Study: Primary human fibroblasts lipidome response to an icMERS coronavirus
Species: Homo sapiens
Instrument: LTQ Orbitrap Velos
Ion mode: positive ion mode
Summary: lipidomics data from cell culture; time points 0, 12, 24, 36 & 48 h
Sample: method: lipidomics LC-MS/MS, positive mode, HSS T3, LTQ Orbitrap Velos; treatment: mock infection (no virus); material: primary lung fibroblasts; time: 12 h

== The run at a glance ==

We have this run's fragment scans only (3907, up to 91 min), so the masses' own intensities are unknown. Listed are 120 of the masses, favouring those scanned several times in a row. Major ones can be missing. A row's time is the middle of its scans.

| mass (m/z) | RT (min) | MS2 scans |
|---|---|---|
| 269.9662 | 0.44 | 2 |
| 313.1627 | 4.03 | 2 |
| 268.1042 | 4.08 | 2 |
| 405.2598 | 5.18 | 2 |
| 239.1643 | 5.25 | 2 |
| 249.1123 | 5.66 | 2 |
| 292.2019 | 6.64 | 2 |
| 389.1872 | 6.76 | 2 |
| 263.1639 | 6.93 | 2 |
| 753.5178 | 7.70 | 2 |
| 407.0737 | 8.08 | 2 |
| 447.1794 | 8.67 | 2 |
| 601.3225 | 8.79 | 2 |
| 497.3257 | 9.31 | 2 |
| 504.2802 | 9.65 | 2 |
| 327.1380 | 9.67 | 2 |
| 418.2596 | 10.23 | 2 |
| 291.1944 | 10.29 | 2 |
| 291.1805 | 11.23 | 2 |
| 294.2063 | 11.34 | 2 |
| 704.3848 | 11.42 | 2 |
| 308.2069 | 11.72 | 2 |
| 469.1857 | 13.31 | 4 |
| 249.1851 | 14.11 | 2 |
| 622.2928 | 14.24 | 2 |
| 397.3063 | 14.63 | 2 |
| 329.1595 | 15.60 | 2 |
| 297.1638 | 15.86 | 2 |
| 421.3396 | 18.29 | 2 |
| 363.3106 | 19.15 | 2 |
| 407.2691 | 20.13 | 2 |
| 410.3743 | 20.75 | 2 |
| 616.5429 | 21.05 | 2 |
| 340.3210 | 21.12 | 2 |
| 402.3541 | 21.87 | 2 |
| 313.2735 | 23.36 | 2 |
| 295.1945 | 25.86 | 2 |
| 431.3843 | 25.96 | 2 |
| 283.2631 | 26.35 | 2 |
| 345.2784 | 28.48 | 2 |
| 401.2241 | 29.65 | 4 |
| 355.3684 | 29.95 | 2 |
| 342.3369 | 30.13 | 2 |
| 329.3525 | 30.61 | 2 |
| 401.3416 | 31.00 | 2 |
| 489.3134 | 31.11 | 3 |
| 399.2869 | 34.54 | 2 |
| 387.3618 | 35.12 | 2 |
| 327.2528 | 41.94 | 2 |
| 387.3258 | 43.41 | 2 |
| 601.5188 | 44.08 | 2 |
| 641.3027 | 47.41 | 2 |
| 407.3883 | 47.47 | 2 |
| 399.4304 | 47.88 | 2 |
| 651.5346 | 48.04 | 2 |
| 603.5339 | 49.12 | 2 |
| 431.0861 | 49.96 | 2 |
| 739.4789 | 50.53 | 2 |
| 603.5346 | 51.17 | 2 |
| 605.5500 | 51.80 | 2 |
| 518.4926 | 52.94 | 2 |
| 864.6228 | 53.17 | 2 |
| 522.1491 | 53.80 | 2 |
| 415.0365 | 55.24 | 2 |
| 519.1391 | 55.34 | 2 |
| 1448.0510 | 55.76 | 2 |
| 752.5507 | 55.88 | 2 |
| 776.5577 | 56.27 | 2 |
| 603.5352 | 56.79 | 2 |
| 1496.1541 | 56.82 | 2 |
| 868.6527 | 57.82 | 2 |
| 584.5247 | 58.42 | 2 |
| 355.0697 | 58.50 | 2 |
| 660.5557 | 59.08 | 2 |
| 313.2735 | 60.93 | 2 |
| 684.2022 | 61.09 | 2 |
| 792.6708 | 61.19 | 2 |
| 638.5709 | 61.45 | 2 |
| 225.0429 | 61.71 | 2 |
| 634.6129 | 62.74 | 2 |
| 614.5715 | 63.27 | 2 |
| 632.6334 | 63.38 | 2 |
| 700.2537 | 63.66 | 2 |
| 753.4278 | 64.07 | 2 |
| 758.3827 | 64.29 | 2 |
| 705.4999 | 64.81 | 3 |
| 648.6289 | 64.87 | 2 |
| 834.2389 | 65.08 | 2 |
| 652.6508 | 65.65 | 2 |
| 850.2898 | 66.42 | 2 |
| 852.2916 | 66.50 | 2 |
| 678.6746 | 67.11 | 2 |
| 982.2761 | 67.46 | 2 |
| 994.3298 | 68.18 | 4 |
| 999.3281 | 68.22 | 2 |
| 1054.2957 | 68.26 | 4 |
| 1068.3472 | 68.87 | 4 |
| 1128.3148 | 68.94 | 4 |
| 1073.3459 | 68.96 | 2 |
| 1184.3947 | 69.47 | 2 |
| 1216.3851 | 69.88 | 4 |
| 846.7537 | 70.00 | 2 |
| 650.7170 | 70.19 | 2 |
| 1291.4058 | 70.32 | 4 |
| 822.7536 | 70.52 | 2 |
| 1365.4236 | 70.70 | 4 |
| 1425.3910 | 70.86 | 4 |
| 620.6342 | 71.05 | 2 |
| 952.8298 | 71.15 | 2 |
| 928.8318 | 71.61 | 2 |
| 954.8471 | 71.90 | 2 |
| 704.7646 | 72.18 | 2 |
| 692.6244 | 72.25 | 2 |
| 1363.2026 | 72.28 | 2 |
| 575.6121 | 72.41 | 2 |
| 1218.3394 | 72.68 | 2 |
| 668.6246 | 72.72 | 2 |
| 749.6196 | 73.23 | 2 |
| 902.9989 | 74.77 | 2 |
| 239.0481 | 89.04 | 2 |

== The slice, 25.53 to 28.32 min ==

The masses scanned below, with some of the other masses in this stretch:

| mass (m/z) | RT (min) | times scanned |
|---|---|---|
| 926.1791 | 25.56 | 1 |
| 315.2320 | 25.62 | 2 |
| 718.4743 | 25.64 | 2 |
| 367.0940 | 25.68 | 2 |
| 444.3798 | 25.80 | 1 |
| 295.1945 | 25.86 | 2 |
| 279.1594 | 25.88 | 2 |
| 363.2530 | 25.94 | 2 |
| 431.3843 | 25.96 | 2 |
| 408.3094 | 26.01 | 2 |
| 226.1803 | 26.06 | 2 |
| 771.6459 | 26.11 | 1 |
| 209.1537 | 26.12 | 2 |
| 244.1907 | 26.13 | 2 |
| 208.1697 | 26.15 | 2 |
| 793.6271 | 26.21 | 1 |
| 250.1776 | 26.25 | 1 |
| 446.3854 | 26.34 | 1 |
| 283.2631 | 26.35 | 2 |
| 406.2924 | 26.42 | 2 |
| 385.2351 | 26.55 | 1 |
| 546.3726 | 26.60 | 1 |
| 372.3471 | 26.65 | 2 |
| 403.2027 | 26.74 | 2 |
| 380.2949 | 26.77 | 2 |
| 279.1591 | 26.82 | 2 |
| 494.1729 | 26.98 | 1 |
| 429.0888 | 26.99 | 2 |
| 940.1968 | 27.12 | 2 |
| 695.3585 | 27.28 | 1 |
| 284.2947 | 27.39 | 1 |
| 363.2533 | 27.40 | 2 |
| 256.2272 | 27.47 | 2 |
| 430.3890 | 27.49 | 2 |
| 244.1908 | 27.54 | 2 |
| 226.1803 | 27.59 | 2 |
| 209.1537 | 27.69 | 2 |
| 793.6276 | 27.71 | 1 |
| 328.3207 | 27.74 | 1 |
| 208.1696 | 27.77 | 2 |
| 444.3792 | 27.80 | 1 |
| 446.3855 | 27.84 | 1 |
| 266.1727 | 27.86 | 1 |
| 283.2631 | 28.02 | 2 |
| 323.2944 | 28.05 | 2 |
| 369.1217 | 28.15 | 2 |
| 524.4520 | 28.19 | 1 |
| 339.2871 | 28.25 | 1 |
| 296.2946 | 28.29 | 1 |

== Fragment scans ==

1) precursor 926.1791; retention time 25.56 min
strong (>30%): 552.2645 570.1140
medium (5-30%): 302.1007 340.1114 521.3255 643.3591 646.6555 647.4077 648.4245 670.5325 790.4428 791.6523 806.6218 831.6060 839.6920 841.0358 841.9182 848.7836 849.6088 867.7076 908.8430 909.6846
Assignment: Best ion formula, uncertain: C28H47N7O20P3S+.

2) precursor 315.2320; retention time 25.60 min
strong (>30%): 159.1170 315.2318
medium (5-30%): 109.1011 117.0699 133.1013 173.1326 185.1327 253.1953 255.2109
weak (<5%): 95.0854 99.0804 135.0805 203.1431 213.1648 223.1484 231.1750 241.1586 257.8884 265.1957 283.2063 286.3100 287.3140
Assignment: [M+H]+ of C21H30O2; a weak lead is Methyl dehydroabietate, COC(=O)C1(C)CCCC2(C)c3ccc(C(C)C)cc3CCC12 or something close to it.
Candidates for C21H30O2 [M+H]+, with the chance of each:
  Methyl dehydroabietate, COC(=O)C1(C)CCCC2(C)c3ccc(C(C)C)cc3CCC12 (37%)
  Cc1c(C(C)C)ccc2c1CCC1C(C)(C(=O)O)CCCC21C (6%)
  none of these (57%)
Peak formulas, by exact mass:
  99.0804 = C6H11O+
  109.1011 = C8H13+
  117.0699 = C9H9+
  133.1013 = C10H13+
  159.1170 = C12H15+
  173.1326 = C13H17+
  185.1327 = C14H17+
  203.1431 = C14H19O+
  241.1586 = C17H21O+ (C4H10O lost)
  253.1953 = C19H25+ (C2H6O2 lost)
  255.2109 = C19H27+ (C2H4O2 lost)
  265.1957 = C20H25+
  283.2063 = C20H27O+ (CH4O lost)
  315.2318 = C21H31O2+ precursor

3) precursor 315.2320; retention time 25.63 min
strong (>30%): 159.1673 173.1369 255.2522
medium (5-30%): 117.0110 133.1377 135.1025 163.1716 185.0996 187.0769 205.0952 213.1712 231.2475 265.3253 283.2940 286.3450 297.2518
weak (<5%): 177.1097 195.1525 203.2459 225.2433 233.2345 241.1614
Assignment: Ion formula C21H31O2+; adduct and structure open. A better scan would help confirm this. Much of the strong signal is not assigned to this ion.

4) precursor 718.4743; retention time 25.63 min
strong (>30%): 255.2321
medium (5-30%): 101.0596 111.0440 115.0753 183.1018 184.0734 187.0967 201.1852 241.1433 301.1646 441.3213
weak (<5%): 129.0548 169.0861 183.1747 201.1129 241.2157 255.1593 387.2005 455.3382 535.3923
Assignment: Ion C37H68NO12+, likely [M+NH4]+ of C37H64O12; structure open.
Peak formulas, by exact mass:
  101.0596 = C5H9O2+
  111.0440 = C6H7O2+
  115.0753 = C6H11O2+
  129.0548 = C6H9O3+
  183.1018 = C10H15O3+
  187.0967 = C9H15O4+
  201.1129 = C10H17O4+
  201.1852 = C12H25O2+
  241.1433 = C13H21O4+
  255.1593 = C14H23O4+
  255.2321 = C16H31O2+
  301.1646 = C15H25O6+
  441.3213 = C25H45O6+
  455.3382 = C26H47O6+

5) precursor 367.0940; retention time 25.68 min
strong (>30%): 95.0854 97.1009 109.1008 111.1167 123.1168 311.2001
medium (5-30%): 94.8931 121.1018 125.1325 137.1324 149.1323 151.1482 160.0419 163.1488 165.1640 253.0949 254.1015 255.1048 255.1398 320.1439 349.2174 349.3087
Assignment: Small ions: 165.1640 C12H21+, 163.1488 C12H19+, 151.1482 C11H19+, 149.1323 C11H17+, 137.1324 C10H17+, 125.1325 C9H17+, 123.1168 C9H15+, 121.1018 C9H13+, 111.1167 C8H15+, 109.1008 C8H13+, 97.1009 C7H13+, 95.0854 C7H11+.

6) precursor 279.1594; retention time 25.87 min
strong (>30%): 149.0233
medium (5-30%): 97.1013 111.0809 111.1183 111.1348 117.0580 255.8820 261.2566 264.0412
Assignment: Ion C16H23O4+, likely [M+H]+ of C16H22O4; structure open. Likely class: Benzene and substituted derivatives.
Candidates for C16H22O4 [M+H]+, with the chance of each:
  Dibutyl phthalate, CCCCOC(=O)c1ccccc1C(=O)OCCCC (21%)
  Octyl hydrogen phthalate, CCCCCCCCOC(=O)c1ccccc1C(=O)O (6%)
  Diisobutyl phthalate, CC(C)COC(=O)c1ccccc1C(=O)OCC(C)C (6%)
  none of these (67%)
Peak formulas, by exact mass:
  97.1013 = C7H13+
  111.0809 = C7H11O+
  149.0233 = C8H5O3+

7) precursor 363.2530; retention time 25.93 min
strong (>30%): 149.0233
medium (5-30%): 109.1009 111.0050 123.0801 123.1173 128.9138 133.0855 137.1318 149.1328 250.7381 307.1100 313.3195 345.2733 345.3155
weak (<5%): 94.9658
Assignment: Ion C22H35O4+, likely [M+H]+ of C22H34O4; structure open.
Peak formulas, by exact mass:
  109.1009 = C8H13+
  123.0801 = C8H11O+
  123.1173 = C9H15+
  137.1318 = C10H17+
  149.0233 = C8H5O3+
  149.1328 = C11H17+

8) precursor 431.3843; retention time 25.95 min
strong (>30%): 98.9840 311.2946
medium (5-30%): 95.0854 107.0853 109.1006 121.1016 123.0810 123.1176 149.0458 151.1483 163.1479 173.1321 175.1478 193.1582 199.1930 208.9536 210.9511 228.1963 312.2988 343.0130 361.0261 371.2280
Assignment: Small ions: 173.1321 C13H17+, 163.1479 C12H19+, 151.1483 C11H19+, 149.0458 C6H5N4O+, 123.0810 C8H11O+, 121.1016 C9H13+, 109.1006 C8H13+, 107.0853 C8H11+, 95.0854 C7H11+.

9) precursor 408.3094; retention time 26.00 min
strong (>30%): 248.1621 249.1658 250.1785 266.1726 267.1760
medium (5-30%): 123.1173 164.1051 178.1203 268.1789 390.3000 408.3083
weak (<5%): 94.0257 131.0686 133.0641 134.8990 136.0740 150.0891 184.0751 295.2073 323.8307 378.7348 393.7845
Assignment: Neutral losses: H2O to 390.3000. Small ions: 123.1173 C9H15+.

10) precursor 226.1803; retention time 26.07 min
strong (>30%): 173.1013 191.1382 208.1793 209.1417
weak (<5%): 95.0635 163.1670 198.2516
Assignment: Ion formula C13H24NO2+; adduct and structure open. A better scan would help confirm this. Much of the strong signal is not assigned to this ion.

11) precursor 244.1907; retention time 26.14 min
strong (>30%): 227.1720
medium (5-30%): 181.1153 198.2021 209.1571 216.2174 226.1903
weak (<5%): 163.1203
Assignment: Best ion formula, uncertain: C13H26NO3+. A better scan would help confirm this. Much of the strong signal is not assigned to this ion.

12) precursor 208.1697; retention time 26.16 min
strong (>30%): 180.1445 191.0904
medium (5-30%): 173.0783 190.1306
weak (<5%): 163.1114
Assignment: Best ion formula, uncertain: C13H22NO+. A better scan would help confirm this. Much of the strong signal is not assigned to this ion.

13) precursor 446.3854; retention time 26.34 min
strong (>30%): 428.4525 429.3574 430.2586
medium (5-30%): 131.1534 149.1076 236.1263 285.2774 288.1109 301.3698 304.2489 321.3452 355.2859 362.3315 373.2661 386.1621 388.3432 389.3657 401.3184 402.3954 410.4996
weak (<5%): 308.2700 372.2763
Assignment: Small ions: 149.1076 C9H13N2+, 131.1534 C7H19N2+.

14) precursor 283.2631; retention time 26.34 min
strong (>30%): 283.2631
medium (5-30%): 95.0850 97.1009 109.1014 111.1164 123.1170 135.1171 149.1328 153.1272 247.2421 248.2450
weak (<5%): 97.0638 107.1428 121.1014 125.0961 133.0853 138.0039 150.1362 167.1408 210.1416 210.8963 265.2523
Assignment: Ion C18H35O2+, likely [M+H]+ of C18H34O2; structure open.
Peak formulas, by exact mass:
  95.0850 = C7H11+
  97.0638 = C6H9O+
  97.1009 = C7H13+
  109.1014 = C8H13+
  111.1164 = C8H15+
  121.1014 = C9H13+
  123.1170 = C9H15+
  125.0961 = C8H13O+
  135.1171 = C10H15+
  149.1328 = C11H17+
  153.1272 = C10H17O+
  247.2421 = C18H31+ (2 H2O lost)
  265.2523 = C18H33O+ (H2O lost)
  283.2631 = C18H35O2+ precursor

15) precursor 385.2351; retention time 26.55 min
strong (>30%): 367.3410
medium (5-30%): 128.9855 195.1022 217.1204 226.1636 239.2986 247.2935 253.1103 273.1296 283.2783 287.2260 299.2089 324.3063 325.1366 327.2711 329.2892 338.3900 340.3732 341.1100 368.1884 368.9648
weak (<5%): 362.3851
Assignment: Best ion formula, uncertain: C22H34NaO4+. A better scan would help confirm this.

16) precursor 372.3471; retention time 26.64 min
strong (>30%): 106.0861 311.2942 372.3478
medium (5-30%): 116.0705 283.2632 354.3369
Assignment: [M+H]+ of C22H45NO3; a weak lead is N,N-bis(2-hydroxyethyl)octadecanamide, CCCCCCCCCCCCCCCCCC(=O)N(CCO)CCO or something close to it.
Candidates for C22H45NO3 [M+H]+, with the chance of each:
  N,N-bis(2-hydroxyethyl)octadecanamide, CCCCCCCCCCCCCCCCCC(=O)N(CCO)CCO (41%)
  none of these (59%)
Peak formulas, by exact mass:
  106.0861 = C4H12NO2+
  116.0705 = C5H10NO2+
  283.2632 = C18H35O2+ (C4H11NO lost)
  311.2942 = C20H39O2+ (C2H7NO lost)
  354.3369 = C22H44NO2+ (H2O lost)
  372.3478 = C22H46NO3+ precursor

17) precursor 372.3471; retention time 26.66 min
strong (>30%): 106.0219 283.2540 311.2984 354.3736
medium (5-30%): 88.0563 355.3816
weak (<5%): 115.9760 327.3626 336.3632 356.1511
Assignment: Best ion formula, uncertain: C22H46NO3+. Much of the strong signal is not assigned to this ion.

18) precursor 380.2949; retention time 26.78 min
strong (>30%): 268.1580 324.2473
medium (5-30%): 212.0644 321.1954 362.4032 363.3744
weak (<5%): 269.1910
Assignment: Ion formula C26H38NO+; adduct and structure open. A better scan would help confirm this.

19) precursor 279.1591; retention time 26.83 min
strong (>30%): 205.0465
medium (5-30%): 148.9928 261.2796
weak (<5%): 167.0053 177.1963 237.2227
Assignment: Ion formula C16H23O4+; adduct and structure open. A better scan would help confirm this. Much of the strong signal is not assigned to this ion.

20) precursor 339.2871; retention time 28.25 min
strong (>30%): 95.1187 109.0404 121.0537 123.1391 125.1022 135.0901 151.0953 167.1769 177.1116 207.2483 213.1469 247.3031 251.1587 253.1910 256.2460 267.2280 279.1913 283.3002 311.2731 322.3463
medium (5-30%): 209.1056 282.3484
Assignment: Ion formula C19H40NaO3+; adduct and structure open. This ion alone may not settle the call.

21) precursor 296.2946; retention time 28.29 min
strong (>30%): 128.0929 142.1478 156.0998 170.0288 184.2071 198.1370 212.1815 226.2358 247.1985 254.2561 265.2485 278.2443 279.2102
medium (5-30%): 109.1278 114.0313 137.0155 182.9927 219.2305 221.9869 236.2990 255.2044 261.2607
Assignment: Ion formula C19H38NO+; adduct and structure open. A better scan would help confirm this. Much of the strong signal is not assigned to this ion.

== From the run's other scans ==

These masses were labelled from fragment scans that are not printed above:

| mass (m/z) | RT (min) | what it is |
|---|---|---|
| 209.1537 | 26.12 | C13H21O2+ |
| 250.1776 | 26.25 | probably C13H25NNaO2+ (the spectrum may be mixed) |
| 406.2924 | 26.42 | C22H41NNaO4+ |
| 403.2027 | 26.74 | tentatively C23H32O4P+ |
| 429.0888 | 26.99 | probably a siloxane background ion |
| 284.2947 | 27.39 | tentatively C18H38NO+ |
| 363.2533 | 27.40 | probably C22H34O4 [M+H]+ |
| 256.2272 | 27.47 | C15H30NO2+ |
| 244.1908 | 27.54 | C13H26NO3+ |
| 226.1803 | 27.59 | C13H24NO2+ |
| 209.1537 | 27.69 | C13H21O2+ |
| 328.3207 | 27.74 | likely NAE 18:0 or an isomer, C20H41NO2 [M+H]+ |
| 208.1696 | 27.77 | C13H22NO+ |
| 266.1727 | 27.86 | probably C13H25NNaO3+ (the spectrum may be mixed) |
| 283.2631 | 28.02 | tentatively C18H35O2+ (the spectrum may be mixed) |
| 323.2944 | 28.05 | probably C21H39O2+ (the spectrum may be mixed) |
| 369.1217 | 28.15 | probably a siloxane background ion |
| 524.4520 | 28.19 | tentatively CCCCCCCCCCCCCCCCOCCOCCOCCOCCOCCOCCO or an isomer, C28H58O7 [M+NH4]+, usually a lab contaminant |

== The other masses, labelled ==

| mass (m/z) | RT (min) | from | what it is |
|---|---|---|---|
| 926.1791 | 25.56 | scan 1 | tentatively C28H47N7O20P3S+ |
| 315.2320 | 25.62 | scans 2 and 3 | tentatively Methyl dehydroabietate or an isomer, C21H30O2 [M+H]+ |
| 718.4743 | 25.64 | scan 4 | probably C37H64O12 [M+NH4]+ |
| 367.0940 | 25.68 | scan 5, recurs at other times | unknown (perhaps background, or a peak's tail) |
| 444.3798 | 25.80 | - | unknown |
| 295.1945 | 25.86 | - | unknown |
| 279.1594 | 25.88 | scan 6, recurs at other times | probably C16H22O4 [M+H]+ (perhaps background, or a peak's tail) |
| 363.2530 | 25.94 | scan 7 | probably C22H34O4 [M+H]+ |
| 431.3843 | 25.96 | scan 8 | unknown |
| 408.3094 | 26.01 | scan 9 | unknown |
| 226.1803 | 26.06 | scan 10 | probably C13H24NO2+ (the spectrum may be mixed) |
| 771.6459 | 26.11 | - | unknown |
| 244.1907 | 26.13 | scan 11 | tentatively C13H26NO3+ (the spectrum may be mixed) |
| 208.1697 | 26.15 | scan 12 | tentatively C13H22NO+ (the spectrum may be mixed) |
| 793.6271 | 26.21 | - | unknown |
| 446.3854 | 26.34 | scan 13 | unknown |
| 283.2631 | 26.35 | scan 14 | probably C18H34O2 [M+H]+ |
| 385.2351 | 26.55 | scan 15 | tentatively C22H34NaO4+ |
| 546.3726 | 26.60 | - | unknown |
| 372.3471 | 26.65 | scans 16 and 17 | tentatively N,N-bis(2-hydroxyethyl)octadecanamide or an isomer, C22H45NO3 [M+H]+, usually a lab contaminant |
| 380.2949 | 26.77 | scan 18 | probably C26H38NO+ |
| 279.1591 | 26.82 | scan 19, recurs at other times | probably C16H23O4+ (the spectrum may be mixed) (perhaps background, or a peak's tail) |
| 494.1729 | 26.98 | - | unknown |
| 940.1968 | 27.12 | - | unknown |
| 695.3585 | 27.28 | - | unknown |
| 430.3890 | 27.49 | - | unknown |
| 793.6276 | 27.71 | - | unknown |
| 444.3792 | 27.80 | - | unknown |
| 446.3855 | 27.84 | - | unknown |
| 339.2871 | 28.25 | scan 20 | probably C19H40NaO3+ |
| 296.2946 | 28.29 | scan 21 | probably C19H38NO+ (the spectrum may be mixed) |